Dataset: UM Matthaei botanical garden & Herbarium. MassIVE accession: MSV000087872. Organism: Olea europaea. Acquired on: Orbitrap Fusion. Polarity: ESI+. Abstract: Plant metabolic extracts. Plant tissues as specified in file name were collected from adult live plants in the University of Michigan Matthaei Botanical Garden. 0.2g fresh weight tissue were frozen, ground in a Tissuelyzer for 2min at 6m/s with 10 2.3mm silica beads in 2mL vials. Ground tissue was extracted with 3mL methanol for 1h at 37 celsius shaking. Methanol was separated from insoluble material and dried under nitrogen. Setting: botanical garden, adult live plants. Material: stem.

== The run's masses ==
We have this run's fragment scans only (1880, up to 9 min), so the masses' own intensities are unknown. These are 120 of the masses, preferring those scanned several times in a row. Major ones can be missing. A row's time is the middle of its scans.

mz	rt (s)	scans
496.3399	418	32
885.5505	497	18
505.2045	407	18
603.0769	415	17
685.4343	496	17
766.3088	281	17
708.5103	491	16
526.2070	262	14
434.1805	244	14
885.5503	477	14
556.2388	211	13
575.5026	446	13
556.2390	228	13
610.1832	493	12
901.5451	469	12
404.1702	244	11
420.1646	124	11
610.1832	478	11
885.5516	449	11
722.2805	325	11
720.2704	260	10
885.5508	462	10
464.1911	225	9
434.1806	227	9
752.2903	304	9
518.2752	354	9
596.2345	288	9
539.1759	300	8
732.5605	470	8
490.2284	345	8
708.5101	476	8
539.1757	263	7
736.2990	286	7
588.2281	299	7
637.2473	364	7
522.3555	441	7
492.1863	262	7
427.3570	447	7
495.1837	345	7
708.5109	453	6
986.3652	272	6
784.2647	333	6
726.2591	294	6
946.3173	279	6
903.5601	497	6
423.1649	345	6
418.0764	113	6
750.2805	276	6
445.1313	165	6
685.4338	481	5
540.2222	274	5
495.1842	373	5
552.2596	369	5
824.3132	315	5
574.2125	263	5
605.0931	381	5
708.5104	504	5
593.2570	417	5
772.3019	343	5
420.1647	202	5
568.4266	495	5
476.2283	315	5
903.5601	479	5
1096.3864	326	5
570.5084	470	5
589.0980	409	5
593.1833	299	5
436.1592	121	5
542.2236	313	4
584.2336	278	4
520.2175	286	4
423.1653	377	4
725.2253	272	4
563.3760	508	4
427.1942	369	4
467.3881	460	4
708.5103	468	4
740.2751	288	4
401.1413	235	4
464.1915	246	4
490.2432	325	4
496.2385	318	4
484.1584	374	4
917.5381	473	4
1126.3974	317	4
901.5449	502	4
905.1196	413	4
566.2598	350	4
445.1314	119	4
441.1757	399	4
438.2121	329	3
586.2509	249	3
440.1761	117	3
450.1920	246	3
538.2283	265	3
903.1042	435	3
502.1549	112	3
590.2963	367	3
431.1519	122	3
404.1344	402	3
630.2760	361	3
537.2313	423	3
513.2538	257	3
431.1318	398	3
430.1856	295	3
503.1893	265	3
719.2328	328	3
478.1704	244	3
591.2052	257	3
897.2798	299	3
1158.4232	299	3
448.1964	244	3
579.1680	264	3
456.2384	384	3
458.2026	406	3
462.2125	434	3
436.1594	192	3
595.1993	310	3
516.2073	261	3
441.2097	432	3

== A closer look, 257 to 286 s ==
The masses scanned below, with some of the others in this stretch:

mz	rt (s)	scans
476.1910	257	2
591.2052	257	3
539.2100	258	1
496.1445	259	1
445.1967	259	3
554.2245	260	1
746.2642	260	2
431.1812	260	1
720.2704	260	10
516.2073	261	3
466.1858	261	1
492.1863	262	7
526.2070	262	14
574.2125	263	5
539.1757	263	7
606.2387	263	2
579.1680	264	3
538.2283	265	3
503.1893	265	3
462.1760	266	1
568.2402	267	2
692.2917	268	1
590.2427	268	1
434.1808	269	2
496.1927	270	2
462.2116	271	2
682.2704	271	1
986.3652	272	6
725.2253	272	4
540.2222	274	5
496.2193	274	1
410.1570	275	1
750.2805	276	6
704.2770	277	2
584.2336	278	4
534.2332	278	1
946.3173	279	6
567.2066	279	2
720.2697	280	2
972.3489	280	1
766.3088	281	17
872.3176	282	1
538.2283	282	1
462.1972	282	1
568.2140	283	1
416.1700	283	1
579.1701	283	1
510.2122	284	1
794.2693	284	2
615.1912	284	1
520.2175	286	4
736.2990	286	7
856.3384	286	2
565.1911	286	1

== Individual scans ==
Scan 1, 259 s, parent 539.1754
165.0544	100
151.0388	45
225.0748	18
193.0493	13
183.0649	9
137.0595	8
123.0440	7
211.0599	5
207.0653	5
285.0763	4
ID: Ion formula C25H31O13+; adduct and structure open. Confidence 0.98. Likely class: Prenol lipids.
Ranked candidates:
CC=C1C2OC=C(C(=O)OC)C1CC(=O)OCC(c1ccc(O)c(O)c1)OCC1OC(O2)C(O)C(O)C1O as [M+H]+ 12%
CC=C1C(OC2OC(CO)C(O)C(O)C2O)OC=C(C(=O)OC)C1CC(=O)OCC(O)c1ccc(O)c(O)c1 as [M+H-H2O]+ 8%
CC=C1C(OC2OC(CO)C(O)C(O)C2O)OC=C(C(=O)OC)C1CC(=O)OC=Cc1ccc(O)c(O)c1 as [M+H]+ (in silico) 6%
not listed 74%
Peak formulas, by exact mass:
m/z 123.0440 C7H7O2+
m/z 137.0595 C8H9O2+
m/z 151.0388 C8H7O3+
m/z 165.0544 C9H9O3+
m/z 183.0649 C9H11O4+
m/z 193.0493 C10H9O4+
m/z 207.0653 C11H11O4+
m/z 211.0599 C10H11O5+
m/z 225.0748 C11H13O5+
m/z 285.0763 C16H13O5+

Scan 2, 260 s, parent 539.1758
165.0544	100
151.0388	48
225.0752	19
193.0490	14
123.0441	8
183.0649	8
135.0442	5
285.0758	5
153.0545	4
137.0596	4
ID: Ion formula C25H31O13+; adduct and structure open. Confidence 0.98.
Peak formulas, by exact mass:
m/z 123.0441 C7H7O2+
m/z 135.0442 C8H7O2+
m/z 137.0596 C8H9O2+
m/z 151.0388 C8H7O3+
m/z 153.0545 C8H9O3+
m/z 165.0544 C9H9O3+
m/z 183.0649 C9H11O4+
m/z 193.0490 C10H9O4+
m/z 225.0752 C11H13O5+
m/z 285.0758 C16H13O5+

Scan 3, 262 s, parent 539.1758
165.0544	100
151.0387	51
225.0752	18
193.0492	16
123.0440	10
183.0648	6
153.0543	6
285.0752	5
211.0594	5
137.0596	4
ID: Ion formula C25H31O13+; adduct and structure open. Confidence 0.98. Likely class: Prenol lipids.
Peak formulas, by exact mass:
m/z 123.0440 C7H7O2+
m/z 137.0596 C8H9O2+
m/z 151.0387 C8H7O3+
m/z 153.0543 C8H9O3+
m/z 165.0544 C9H9O3+
m/z 183.0648 C9H11O4+
m/z 193.0492 C10H9O4+
m/z 211.0594 C10H11O5+
m/z 225.0752 C11H13O5+
m/z 285.0752 C16H13O5+

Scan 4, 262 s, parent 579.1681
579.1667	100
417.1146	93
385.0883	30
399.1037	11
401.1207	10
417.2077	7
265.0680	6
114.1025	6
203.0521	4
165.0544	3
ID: Ion C25H32NaO14+, likely [M+Na]+ of C25H32O14; structure open. Confidence 0.98. Likely class: Prenol lipids.
Ranked candidates for C25H32O14 [M+Na]+:
CC=C1C(OC2OC(CO)C(O)C(O)C2O)OC=C(C(=O)OC)C1CC(=O)OCC(O)c1ccc(O)c(O)c1 9%
10-Hydroxyoleuropein, COC(=O)C1=COC(OC2OC(CO)C(O)C(O)C2O)C(=CCO)C1CC(=O)OCCc1ccc(O)c(O)c1 9%
not listed 82%
Peak formulas, by exact mass:
m/z 203.0521 C6H12NaO6+
m/z 265.0680 C11H14NaO6+
m/z 385.0883 C18H18NaO8+
m/z 399.1037 C19H20NaO8+
m/z 401.1207 C19H22NaO8+
m/z 417.1146 C19H22NaO9+
m/z 579.1667 C25H32NaO14+ (precursor)

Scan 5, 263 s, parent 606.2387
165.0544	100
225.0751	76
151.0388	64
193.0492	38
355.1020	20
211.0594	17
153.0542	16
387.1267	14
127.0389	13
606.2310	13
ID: Ion C26H40NO15+, likely [M+NH4]+ of C26H36O15; structure open. Confidence 0.99.
Peak formulas, by exact mass:
m/z 127.0389 C6H7O3+
m/z 151.0388 C8H7O3+
m/z 153.0542 C8H9O3+
m/z 165.0544 C9H9O3+
m/z 193.0492 C10H9O4+
m/z 211.0594 C10H11O5+
m/z 225.0751 C11H13O5+
m/z 355.1020 C16H19O9+
m/z 387.1267 C17H23O10+

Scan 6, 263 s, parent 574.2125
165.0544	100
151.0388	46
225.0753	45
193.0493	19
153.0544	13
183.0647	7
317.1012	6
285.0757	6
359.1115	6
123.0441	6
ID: Elutes with scan 4, and the two masses fit one molecule, C25H32O14, as [M+Na]+ there and [M+NH4]+ here. [M+NH4]+ of C25H32O14; a weak lead is CC=C1C(OC2OC(CO)C(O)C(O)C2O)OC=C(C(=O)OC)C1CC(=O)OCC(O)c1ccc(O)c(O)c1 or something close to it. Confidence 0.52. Likely class: Prenol lipids.
Ranked candidates for C25H32O14 [M+NH4]+:
CC=C1C(OC2OC(CO)C(O)C(O)C2O)OC=C(C(=O)OC)C1CC(=O)OCC(O)c1ccc(O)c(O)c1 33%
not listed 67%
Peak formulas, by exact mass:
m/z 123.0441 C7H7O2+
m/z 151.0388 C8H7O3+
m/z 153.0544 C8H9O3+
m/z 165.0544 C9H9O3+
m/z 183.0647 C9H11O4+
m/z 193.0493 C10H9O4+
m/z 225.0753 C11H13O5+
m/z 285.0757 C16H13O5+
m/z 317.1012 C17H17O6+

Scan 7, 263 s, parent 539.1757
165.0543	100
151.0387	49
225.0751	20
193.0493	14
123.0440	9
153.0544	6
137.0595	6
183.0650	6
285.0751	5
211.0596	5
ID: Elutes with scan 6, and the two masses fit one molecule, C25H32O14, as [M+NH4]+ there and [M+H-H2O]+ here. That would make the ion C25H31O13+.
Peak formulas, by exact mass:
m/z 123.0440 C7H7O2+
m/z 137.0595 C8H9O2+
m/z 151.0387 C8H7O3+
m/z 153.0544 C8H9O3+
m/z 165.0543 C9H9O3+
m/z 183.0650 C9H11O4+
m/z 193.0493 C10H9O4+
m/z 211.0596 C10H11O5+
m/z 225.0751 C11H13O5+
m/z 285.0751 C16H13O5+

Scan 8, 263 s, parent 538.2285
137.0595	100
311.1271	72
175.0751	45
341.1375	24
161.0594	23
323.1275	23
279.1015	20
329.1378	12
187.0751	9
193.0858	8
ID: Formula C26H32O11, ion [M+NH4]+. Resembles Dehydrodiconiferyl alcohol 4-O-beta-D-glucopyranoside (COc1cc(C2Oc3c(OC)cc(C=CCO)cc3C2CO)ccc1OC1OC(CO)C(O)C(O)C1O) but not peak for peak; possibly an isomer.
Peak formulas, by exact mass:
m/z 137.0595 C8H9O2+
m/z 161.0594 C10H9O2+
m/z 175.0751 C11H11O2+
m/z 187.0751 C12H11O2+
m/z 193.0858 C11H13O3+
m/z 279.1015 C18H15O3+
m/z 311.1271 C19H19O4+
m/z 329.1378 C19H21O5+
m/z 341.1375 C20H21O5+

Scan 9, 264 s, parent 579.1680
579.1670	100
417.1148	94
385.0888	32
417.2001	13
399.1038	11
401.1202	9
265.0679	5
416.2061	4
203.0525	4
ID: Comes out with scan 6, and together they fit one molecule, C25H32O14, as [M+NH4]+ there and [M+Na]+ here. So this ion is probably C25H32NaO14+.
Ranked candidates for C25H32O14 [M+Na]+:
CC=C1C(OC2OC(CO)C(O)C(O)C2O)OC=C(C(=O)OC)C1CC(=O)OCC(O)c1ccc(O)c(O)c1 9%
10-Hydroxyoleuropein, COC(=O)C1=COC(OC2OC(CO)C(O)C(O)C2O)C(=CCO)C1CC(=O)OCCc1ccc(O)c(O)c1 9%
not listed 82%
Peak formulas, by exact mass:
m/z 203.0525 C6H12NaO6+
m/z 265.0679 C11H14NaO6+
m/z 385.0888 C18H18NaO8+
m/z 399.1038 C19H20NaO8+
m/z 401.1202 C19H22NaO8+
m/z 417.1148 C19H22NaO9+
m/z 579.1670 C25H32NaO14+ (precursor)

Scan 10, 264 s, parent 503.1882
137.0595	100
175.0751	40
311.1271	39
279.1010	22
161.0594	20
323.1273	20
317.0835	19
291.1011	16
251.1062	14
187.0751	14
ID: Appears at about the same time as scan 8, and the two masses fit one molecule, C26H32O11, as [M+NH4]+ there and [M+H-H2O]+ here. That would make the ion C26H31O10+.
Peak formulas, by exact mass:
m/z 137.0595 C8H9O2+
m/z 161.0594 C10H9O2+
m/z 175.0751 C11H11O2+
m/z 187.0751 C12H11O2+
m/z 251.1062 C17H15O2+
m/z 279.1010 C18H15O3+
m/z 291.1011 C19H15O3+
m/z 311.1271 C19H19O4+
m/z 323.1273 C20H19O4+

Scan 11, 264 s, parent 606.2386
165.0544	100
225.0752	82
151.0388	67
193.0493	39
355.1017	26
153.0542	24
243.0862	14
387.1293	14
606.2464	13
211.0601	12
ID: Ion C26H40NO15+, likely [M+NH4]+ of C26H36O15; structure open. Confidence 0.99.
Peak formulas, by exact mass:
m/z 151.0388 C8H7O3+
m/z 153.0542 C8H9O3+
m/z 165.0544 C9H9O3+
m/z 193.0493 C10H9O4+
m/z 211.0601 C10H11O5+
m/z 225.0752 C11H13O5+
m/z 243.0862 C11H15O6+
m/z 355.1017 C16H19O9+
m/z 387.1293 C17H23O10+

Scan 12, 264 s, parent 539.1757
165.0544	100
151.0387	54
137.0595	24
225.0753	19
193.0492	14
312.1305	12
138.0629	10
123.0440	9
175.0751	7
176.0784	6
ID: Comes out with scan 6, and the two masses fit one molecule, C25H32O14, as [M+NH4]+ there and [M+H-H2O]+ here. That would make the ion C25H31O13+.
Ranked candidates:
CC=C1C2OC=C(C(=O)OC)C1CC(=O)OCC(c1ccc(O)c(O)c1)OCC1OC(O2)C(O)C(O)C1O as [M+H]+ 12%
CC=C1C(OC2OC(CO)C(O)C(O)C2O)OC=C(C(=O)OC)C1CC(=O)OCC(O)c1ccc(O)c(O)c1 as [M+H-H2O]+ 8%
CC=C1C(OC2OC(CO)C(O)C(O)C2O)OC=C(C(=O)OC)C1CC(=O)OC=Cc1ccc(O)c(O)c1 as [M+H]+ (in silico) 6%
not listed 74%
Peak formulas, by exact mass:
m/z 123.0440 C7H7O2+
m/z 137.0595 C8H9O2+
m/z 151.0387 C8H7O3+
m/z 165.0544 C9H9O3+
m/z 175.0751 C11H11O2+
m/z 193.0492 C10H9O4+
m/z 225.0753 C11H13O5+

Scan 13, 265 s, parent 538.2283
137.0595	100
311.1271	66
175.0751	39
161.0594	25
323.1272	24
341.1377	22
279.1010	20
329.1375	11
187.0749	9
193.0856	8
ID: Neutral formula C26H32O11 ([M+NH4]+); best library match Dehydrodiconiferyl alcohol 4-O-beta-D-glucopyranoside, SMILES COc1cc(C=CCO)cc2c1OC(c1ccc(OC3OC(CO)C(O)C(O)C3O)c(OC)c1)C2CO. Isomers are not excluded.
Peak formulas, by exact mass:
m/z 137.0595 C8H9O2+
m/z 161.0594 C10H9O2+
m/z 175.0751 C11H11O2+
m/z 187.0749 C12H11O2+
m/z 193.0856 C11H13O3+
m/z 279.1010 C18H15O3+
m/z 311.1271 C19H19O4+
m/z 329.1375 C19H21O5+
m/z 341.1377 C20H21O5+

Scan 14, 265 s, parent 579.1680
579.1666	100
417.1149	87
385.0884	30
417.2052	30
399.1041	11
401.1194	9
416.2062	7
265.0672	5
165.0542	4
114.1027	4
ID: Appears at about the same time as scan 6, and together they fit one molecule, C25H32O14, as [M+NH4]+ there and [M+Na]+ here. That would make the ion C25H32NaO14+.
Ranked candidates for C25H32O14 [M+Na]+:
CC=C1C(OC2OC(CO)C(O)C(O)C2O)OC=C(C(=O)OC)C1CC(=O)OCC(O)c1ccc(O)c(O)c1 9%
10-Hydroxyoleuropein, COC(=O)C1=COC(OC2OC(CO)C(O)C(O)C2O)C(=CCO)C1CC(=O)OCCc1ccc(O)c(O)c1 9%
not listed 82%
Peak formulas, by exact mass:
m/z 165.0542 C9H9O3+
m/z 265.0672 C11H14NaO6+
m/z 385.0884 C18H18NaO8+
m/z 399.1041 C19H20NaO8+
m/z 401.1194 C19H22NaO8+
m/z 417.1149 C19H22NaO9+
m/z 579.1666 C25H32NaO14+ (precursor)

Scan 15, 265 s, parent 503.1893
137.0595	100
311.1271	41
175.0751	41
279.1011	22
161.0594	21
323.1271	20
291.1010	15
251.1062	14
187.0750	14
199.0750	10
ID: Comes out with scan 13, and the two masses fit one molecule, C26H32O11, as [M+NH4]+ there and [M+H-H2O]+ here. That would make the ion C26H31O10+.
Peak formulas, by exact mass:
m/z 137.0595 C8H9O2+
m/z 161.0594 C10H9O2+
m/z 175.0751 C11H11O2+
m/z 187.0750 C12H11O2+
m/z 199.0750 C13H11O2+
m/z 251.1062 C17H15O2+
m/z 279.1011 C18H15O3+
m/z 291.1010 C19H15O3+
m/z 311.1271 C19H19O4+
m/z 323.1271 C20H19O4+

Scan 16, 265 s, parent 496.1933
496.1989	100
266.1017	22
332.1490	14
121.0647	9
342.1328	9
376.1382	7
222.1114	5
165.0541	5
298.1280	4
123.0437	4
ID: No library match. No confident formula. By mass alone: 123.0437 C7H7O2+, 121.0647 C8H9O+.

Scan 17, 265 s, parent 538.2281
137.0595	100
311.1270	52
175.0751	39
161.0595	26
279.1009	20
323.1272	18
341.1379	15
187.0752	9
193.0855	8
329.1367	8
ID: [M+NH4]+ of Dehydrodiconiferyl alcohol 4-O-beta-D-glucopyranoside (C26H32O11); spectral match. COc1cc(C2Oc3c(OC)cc(C=CCO)cc3C2CO)ccc1OC1OC(CO)C(O)C(O)C1O Isomers are not excluded.
Peak formulas, by exact mass:
m/z 137.0595 C8H9O2+
m/z 161.0595 C10H9O2+
m/z 175.0751 C11H11O2+
m/z 187.0752 C12H11O2+
m/z 193.0855 C11H13O3+
m/z 279.1009 C18H15O3+
m/z 311.1270 C19H19O4+
m/z 329.1367 C19H21O5+
m/z 341.1379 C20H21O5+

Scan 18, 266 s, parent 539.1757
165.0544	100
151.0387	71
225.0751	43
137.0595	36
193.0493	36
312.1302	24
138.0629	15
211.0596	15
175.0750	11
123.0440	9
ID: Elutes with scan 6, and together they fit one molecule, C25H32O14, as [M+NH4]+ there and [M+H-H2O]+ here. That would make the ion C25H31O13+.
Ranked candidates:
CC=C1C2OC=C(C(=O)OC)C1CC(=O)OCC(c1ccc(O)c(O)c1)OCC1OC(O2)C(O)C(O)C1O as [M+H]+ 12%
CC=C1C(OC2OC(CO)C(O)C(O)C2O)OC=C(C(=O)OC)C1CC(=O)OCC(O)c1ccc(O)c(O)c1 as [M+H-H2O]+ 8%
CC=C1C(OC2OC(CO)C(O)C(O)C2O)OC=C(C(=O)OC)C1CC(=O)OC=Cc1ccc(O)c(O)c1 as [M+H]+ (in silico) 6%
not listed 74%
Peak formulas, by exact mass:
m/z 123.0440 C7H7O2+
m/z 137.0595 C8H9O2+
m/z 151.0387 C8H7O3+
m/z 165.0544 C9H9O3+
m/z 175.0750 C11H11O2+
m/z 193.0493 C10H9O4+
m/z 211.0596 C10H11O5+
m/z 225.0751 C11H13O5+

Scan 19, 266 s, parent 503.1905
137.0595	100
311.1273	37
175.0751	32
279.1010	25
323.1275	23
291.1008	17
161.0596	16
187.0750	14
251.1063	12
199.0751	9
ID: Elutes with scan 13, and together they fit one molecule, C26H32O11, as [M+NH4]+ there and [M+H-H2O]+ here. The ion is then C26H31O10+.
Peak formulas, by exact mass:
m/z 137.0595 C8H9O2+
m/z 161.0596 C10H9O2+
m/z 175.0751 C11H11O2+
m/z 187.0750 C12H11O2+
m/z 199.0751 C13H11O2+
m/z 251.1063 C17H15O2+
m/z 279.1010 C18H15O3+
m/z 291.1008 C19H15O3+
m/z 311.1273 C19H19O4+
m/z 323.1275 C20H19O4+

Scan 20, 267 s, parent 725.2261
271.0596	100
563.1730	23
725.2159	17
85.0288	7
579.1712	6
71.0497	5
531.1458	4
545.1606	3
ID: Ligustroflavone, C33H40O18, [M+H]+, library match (level 2). SMILES CC1OC(OCC2OC(Oc3cc(O)c4c(=O)cc(-c5ccc(O)cc5)oc4c3)C(OC3OC(C)C(O)C(O)C3O)C(O)C2O)C(O)C(O)C1O No standard was run, so an isomer is possible.
Peak formulas, by exact mass:
m/z 71.0497 C4H7O+
m/z 85.0288 C4H5O2+
m/z 271.0596 C15H11O5+
m/z 579.1712 C27H31O14+

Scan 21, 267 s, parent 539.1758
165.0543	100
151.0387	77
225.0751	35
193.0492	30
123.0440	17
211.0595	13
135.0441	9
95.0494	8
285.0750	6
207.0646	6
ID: Elutes with scan 6, and the two masses fit one molecule, C25H32O14, as [M+NH4]+ there and [M+H-H2O]+ here. The ion is then C25H31O13+.
Peak formulas, by exact mass:
m/z 95.0494 C6H7O+
m/z 123.0440 C7H7O2+
m/z 135.0441 C8H7O2+
m/z 151.0387 C8H7O3+
m/z 165.0543 C9H9O3+
m/z 193.0492 C10H9O4+
m/z 207.0646 C11H11O4+
m/z 211.0595 C10H11O5+
m/z 225.0751 C11H13O5+
m/z 285.0750 C16H13O5+

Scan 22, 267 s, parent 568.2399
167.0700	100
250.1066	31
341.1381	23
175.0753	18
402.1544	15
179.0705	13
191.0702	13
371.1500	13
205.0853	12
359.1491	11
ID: Ion formula C27H38NO12+; adduct and structure open. Confidence 1.00.
Peak formulas, by exact mass:
m/z 167.0700 C9H11O3+
m/z 175.0753 C11H11O2+
m/z 179.0705 C10H11O3+
m/z 191.0702 C11H11O3+
m/z 205.0853 C12H13O3+
m/z 250.1066 C13H16NO4+
m/z 341.1381 C20H21O5+
m/z 359.1491 C20H23O6+
m/z 371.1500 C24H21NO3+•
m/z 402.1544 C21H24NO7+

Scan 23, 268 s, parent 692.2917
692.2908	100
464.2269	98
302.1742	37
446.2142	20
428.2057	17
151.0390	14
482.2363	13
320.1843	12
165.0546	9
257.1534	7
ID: Tentative composition C35H42N5O10+. Another ion of the same compound would help confirm this. Confidence 0.57.
Peak formulas, by exact mass:
m/z 151.0390 C8H7O3+
m/z 165.0546 C9H9O3+
m/z 257.1534 C17H21O2+
m/z 302.1742 C18H24NO3+
m/z 320.1843 C18H26NO4+
m/z 428.2057 C24H30NO6+
m/z 692.2908 C35H42N5O10+ (precursor)

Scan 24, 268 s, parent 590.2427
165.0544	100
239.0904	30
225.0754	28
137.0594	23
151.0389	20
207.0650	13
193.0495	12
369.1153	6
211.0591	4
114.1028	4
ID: Tentative composition C26H40NO14+. This scan alone may not settle the call. Confidence 0.76.
Peak formulas, by exact mass:
m/z 137.0594 C8H9O2+
m/z 151.0389 C8H7O3+
m/z 165.0544 C9H9O3+
m/z 193.0495 C10H9O4+
m/z 207.0650 C11H11O4+
m/z 211.0591 C10H11O5+
m/z 225.0754 C11H13O5+
m/z 239.0904 C12H15O5+

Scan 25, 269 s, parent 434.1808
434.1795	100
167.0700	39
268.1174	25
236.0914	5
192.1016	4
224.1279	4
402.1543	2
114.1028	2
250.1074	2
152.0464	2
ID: Tentative composition C22H28NO8+. Confidence 0.66.
Peak formulas, by exact mass:
m/z 167.0700 C9H11O3+
m/z 192.1016 C11H14NO2+
m/z 224.1279 C12H18NO3+
m/z 236.0914 C12H14NO4+
m/z 250.1074 C13H16NO4+
m/z 268.1174 C13H18NO5+
m/z 402.1543 C21H24NO7+ (CH4O lost)
m/z 434.1795 C22H28NO8+ (precursor)

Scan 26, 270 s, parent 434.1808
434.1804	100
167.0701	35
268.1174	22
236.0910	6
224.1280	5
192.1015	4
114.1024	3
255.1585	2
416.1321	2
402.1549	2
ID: Tentative composition C22H28NO8+. Confidence 0.66.
Peak formulas, by exact mass:
m/z 167.0701 C9H11O3+
m/z 192.1015 C11H14NO2+
m/z 224.1280 C12H18NO3+
m/z 236.0910 C12H14NO4+
m/z 255.1585 C14H23O4+
m/z 268.1174 C13H18NO5+
m/z 402.1549 C21H24NO7+ (CH4O lost)
m/z 434.1804 C22H28NO8+ (precursor)

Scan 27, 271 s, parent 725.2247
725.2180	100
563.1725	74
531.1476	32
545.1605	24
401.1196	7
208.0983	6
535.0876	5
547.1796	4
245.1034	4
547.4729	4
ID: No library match. No confident formula. Mass differences fit C6H10O5 to 563.1725, C6H12O6 to 545.1605.

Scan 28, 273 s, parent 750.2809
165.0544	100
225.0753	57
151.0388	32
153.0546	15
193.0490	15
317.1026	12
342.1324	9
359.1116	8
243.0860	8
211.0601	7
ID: Ion C32H48NO19+, likely [M+NH4]+ of C32H44O19; structure open. Confidence 0.97. Likely class: Prenol lipids.
Peak formulas, by exact mass:
m/z 151.0388 C8H7O3+
m/z 153.0546 C8H9O3+
m/z 165.0544 C9H9O3+
m/z 193.0490 C10H9O4+
m/z 211.0601 C10H11O5+
m/z 225.0753 C11H13O5+
m/z 243.0860 C11H15O6+
m/z 317.1026 C17H17O6+
m/z 342.1324 C19H20NO5+
m/z 359.1116 C19H19O7+

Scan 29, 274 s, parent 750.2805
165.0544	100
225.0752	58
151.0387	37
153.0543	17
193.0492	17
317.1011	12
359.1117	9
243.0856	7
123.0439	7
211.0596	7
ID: Ion C32H48NO19+, likely [M+NH4]+ of C32H44O19; structure open. Confidence 0.97.
Peak formulas, by exact mass:
m/z 123.0439 C7H7O2+
m/z 151.0387 C8H7O3+
m/z 153.0543 C8H9O3+
m/z 165.0544 C9H9O3+
m/z 193.0492 C10H9O4+
m/z 211.0596 C10H11O5+
m/z 225.0752 C11H13O5+
m/z 243.0856 C11H15O6+
m/z 317.1011 C17H17O6+
m/z 359.1117 C19H19O7+

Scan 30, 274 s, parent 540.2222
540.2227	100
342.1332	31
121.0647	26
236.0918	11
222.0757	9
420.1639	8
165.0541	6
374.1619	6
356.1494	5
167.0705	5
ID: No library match. No confident formula. By mass alone: 167.0705 C9H11O3+, 121.0647 C8H9O+.

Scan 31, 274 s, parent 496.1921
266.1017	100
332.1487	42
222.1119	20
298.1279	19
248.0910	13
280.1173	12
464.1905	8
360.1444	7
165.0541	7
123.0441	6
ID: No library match. Candidate ion formulas, none certain: C22H30N3O10+, score 0.29. By mass alone: 123.0441 C7H7O2+.

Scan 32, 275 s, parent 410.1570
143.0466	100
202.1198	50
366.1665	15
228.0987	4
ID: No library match. Candidate ion formulas, none certain: C21H25NNaO6+, score 0.42. Mass differences fit CO2 to 366.1665.

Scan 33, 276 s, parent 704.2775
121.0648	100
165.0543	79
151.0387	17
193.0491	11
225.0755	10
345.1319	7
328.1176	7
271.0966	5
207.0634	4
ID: Nuezhenide, CC=C1C(OC2OC(CO)C(O)C(O)C2O)OC=C(C(=O)OC)C1CC(=O)OCC1OC(OCCc2ccc(O)cc2)C(O)C(O)C1O or a close isomer (C31H42O17, [M+NH4]+). Confidence 0.93.
Ranked candidates for C31H42O17 [M+NH4]+:
Nuezhenide, CC=C1C(OC2OC(CO)C(O)C(O)C2O)OC=C(C(=O)OC)C1CC(=O)OCC1OC(OCCc2ccc(O)cc2)C(O)C(O)C1O 21%
Excelsioside O-glucopyranoside, CC=C1C(OC2OC(CO)C(O)C(O)C2O)OC=C(C(=O)OC)C1CC(=O)Oc1ccc(CCOC2OC(CO)C(O)C(O)C2O)cc1 19%
C=CC1C(OC2OC(COC3OC(CO)C(O)C(O)C3O)C(O)C(O)C2O)OC=C(C(=O)OC)C1CC(=O)OCCc1ccc(O)cc1 4%
not listed 56%
Peak formulas, by exact mass:
m/z 121.0648 C8H9O+
m/z 151.0387 C8H7O3+
m/z 165.0543 C9H9O3+
m/z 193.0491 C10H9O4+
m/z 225.0755 C11H13O5+
m/z 271.0966 C16H15O4+
m/z 328.1176 C18H18NO5+
m/z 345.1319 C19H21O6+

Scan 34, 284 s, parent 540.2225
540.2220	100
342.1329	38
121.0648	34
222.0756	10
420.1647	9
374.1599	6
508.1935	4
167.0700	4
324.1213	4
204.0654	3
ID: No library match. Candidate ion formulas, none certain: C29H34NO9+, score 0.75. Assuming C29H34NO9+: assigned ions: 420.1647 C21H26NO8+, 374.1599 C20H24NO6+, 342.1329 C19H20NO5+, 324.1213 C19H18NO4+, 222.0756 C11H12NO4+, 204.0654 C11H10NO3+, 167.0700 C9H11O3+, 121.0648 C8H9O+.

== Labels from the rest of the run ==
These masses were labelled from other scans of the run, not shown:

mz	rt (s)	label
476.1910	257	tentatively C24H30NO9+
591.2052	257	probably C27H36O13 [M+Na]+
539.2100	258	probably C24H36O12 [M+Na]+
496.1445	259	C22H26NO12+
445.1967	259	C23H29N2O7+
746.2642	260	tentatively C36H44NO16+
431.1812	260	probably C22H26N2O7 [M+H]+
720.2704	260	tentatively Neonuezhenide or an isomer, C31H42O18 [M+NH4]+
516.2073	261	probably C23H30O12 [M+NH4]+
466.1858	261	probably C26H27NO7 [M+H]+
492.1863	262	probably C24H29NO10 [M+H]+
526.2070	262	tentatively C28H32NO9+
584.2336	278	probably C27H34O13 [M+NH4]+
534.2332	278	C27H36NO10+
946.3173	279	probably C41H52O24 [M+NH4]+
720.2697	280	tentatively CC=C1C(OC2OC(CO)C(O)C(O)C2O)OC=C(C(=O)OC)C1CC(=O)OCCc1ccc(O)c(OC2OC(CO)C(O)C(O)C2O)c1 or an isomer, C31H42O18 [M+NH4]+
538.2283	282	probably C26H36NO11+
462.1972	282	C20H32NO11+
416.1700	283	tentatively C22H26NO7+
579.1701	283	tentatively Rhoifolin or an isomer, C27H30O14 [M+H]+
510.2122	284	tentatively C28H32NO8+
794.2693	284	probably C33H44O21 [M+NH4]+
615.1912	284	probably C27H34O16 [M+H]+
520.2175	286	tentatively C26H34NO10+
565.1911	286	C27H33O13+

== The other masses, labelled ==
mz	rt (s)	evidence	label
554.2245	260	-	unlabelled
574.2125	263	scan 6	tentatively CC=C1C(OC2OC(CO)C(O)C(O)C2O)OC=C(C(=O)OC)C1CC(=O)OCC(O)c1ccc(O)c(O)c1 or an isomer, C25H32O14 [M+NH4]+
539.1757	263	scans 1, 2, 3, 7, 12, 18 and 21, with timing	probably [M+H-H2O]+ of the molecule that gives 574.2125 (C25H32O14)
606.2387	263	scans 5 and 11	probably C26H36O15 [M+NH4]+
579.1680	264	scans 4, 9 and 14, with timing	probably [M+Na]+ of the molecule that gives 574.2125 (C25H32O14)
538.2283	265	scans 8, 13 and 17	putatively Dehydrodiconiferyl alcohol 4-O-beta-D-glucopyranoside or an isomer, C26H32O11 [M+NH4]+
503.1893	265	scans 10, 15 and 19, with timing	probably [M+H-H2O]+ of the molecule that gives 538.2283 (C26H32O11)
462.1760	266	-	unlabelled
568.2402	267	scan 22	C27H38NO12+
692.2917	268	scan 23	tentatively C35H42N5O10+
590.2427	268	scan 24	tentatively C26H40NO14+
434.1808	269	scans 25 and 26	tentatively C22H28NO8+
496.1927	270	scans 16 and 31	unlabelled
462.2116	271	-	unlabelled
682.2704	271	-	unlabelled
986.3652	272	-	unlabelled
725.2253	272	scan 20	putatively Ligustroflavone or an isomer, C33H40O18 [M+H]+
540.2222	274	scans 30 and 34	unlabelled
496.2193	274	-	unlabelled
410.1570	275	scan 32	unlabelled
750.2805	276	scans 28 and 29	probably C32H44O19 [M+NH4]+
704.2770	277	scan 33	Nuezhenide or an isomer, C31H42O17 [M+NH4]+
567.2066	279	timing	probably [M+H]+ of the molecule that gives 584.2336 (C27H34O13)
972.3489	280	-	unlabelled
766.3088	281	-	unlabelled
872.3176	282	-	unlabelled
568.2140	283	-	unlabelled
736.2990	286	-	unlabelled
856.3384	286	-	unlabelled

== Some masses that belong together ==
- At 263 s, 3 masses probably come from one molecule, tentatively CC=C1C(OC2OC(CO)C(O)C(O)C2O)OC=C(C(=O)OC)C1CC(=O)OCC(O)c1ccc(O)c(O)c1 or an isomer (C25H32O14): 574.2125 [M+NH4]+, 579.1680 [M+Na]+ and 539.1757 [M+H-H2O]+.
- At 265 s, 2 masses probably come from one molecule, putatively Dehydrodiconiferyl alcohol 4-O-beta-D-glucopyranoside or an isomer (C26H32O11): 538.2283 [M+NH4]+ and 503.1893 [M+H-H2O]+.
- At 278 s, 2 masses probably come from one molecule, C27H34O13: 584.2336 [M+NH4]+ and 567.2066 [M+H]+.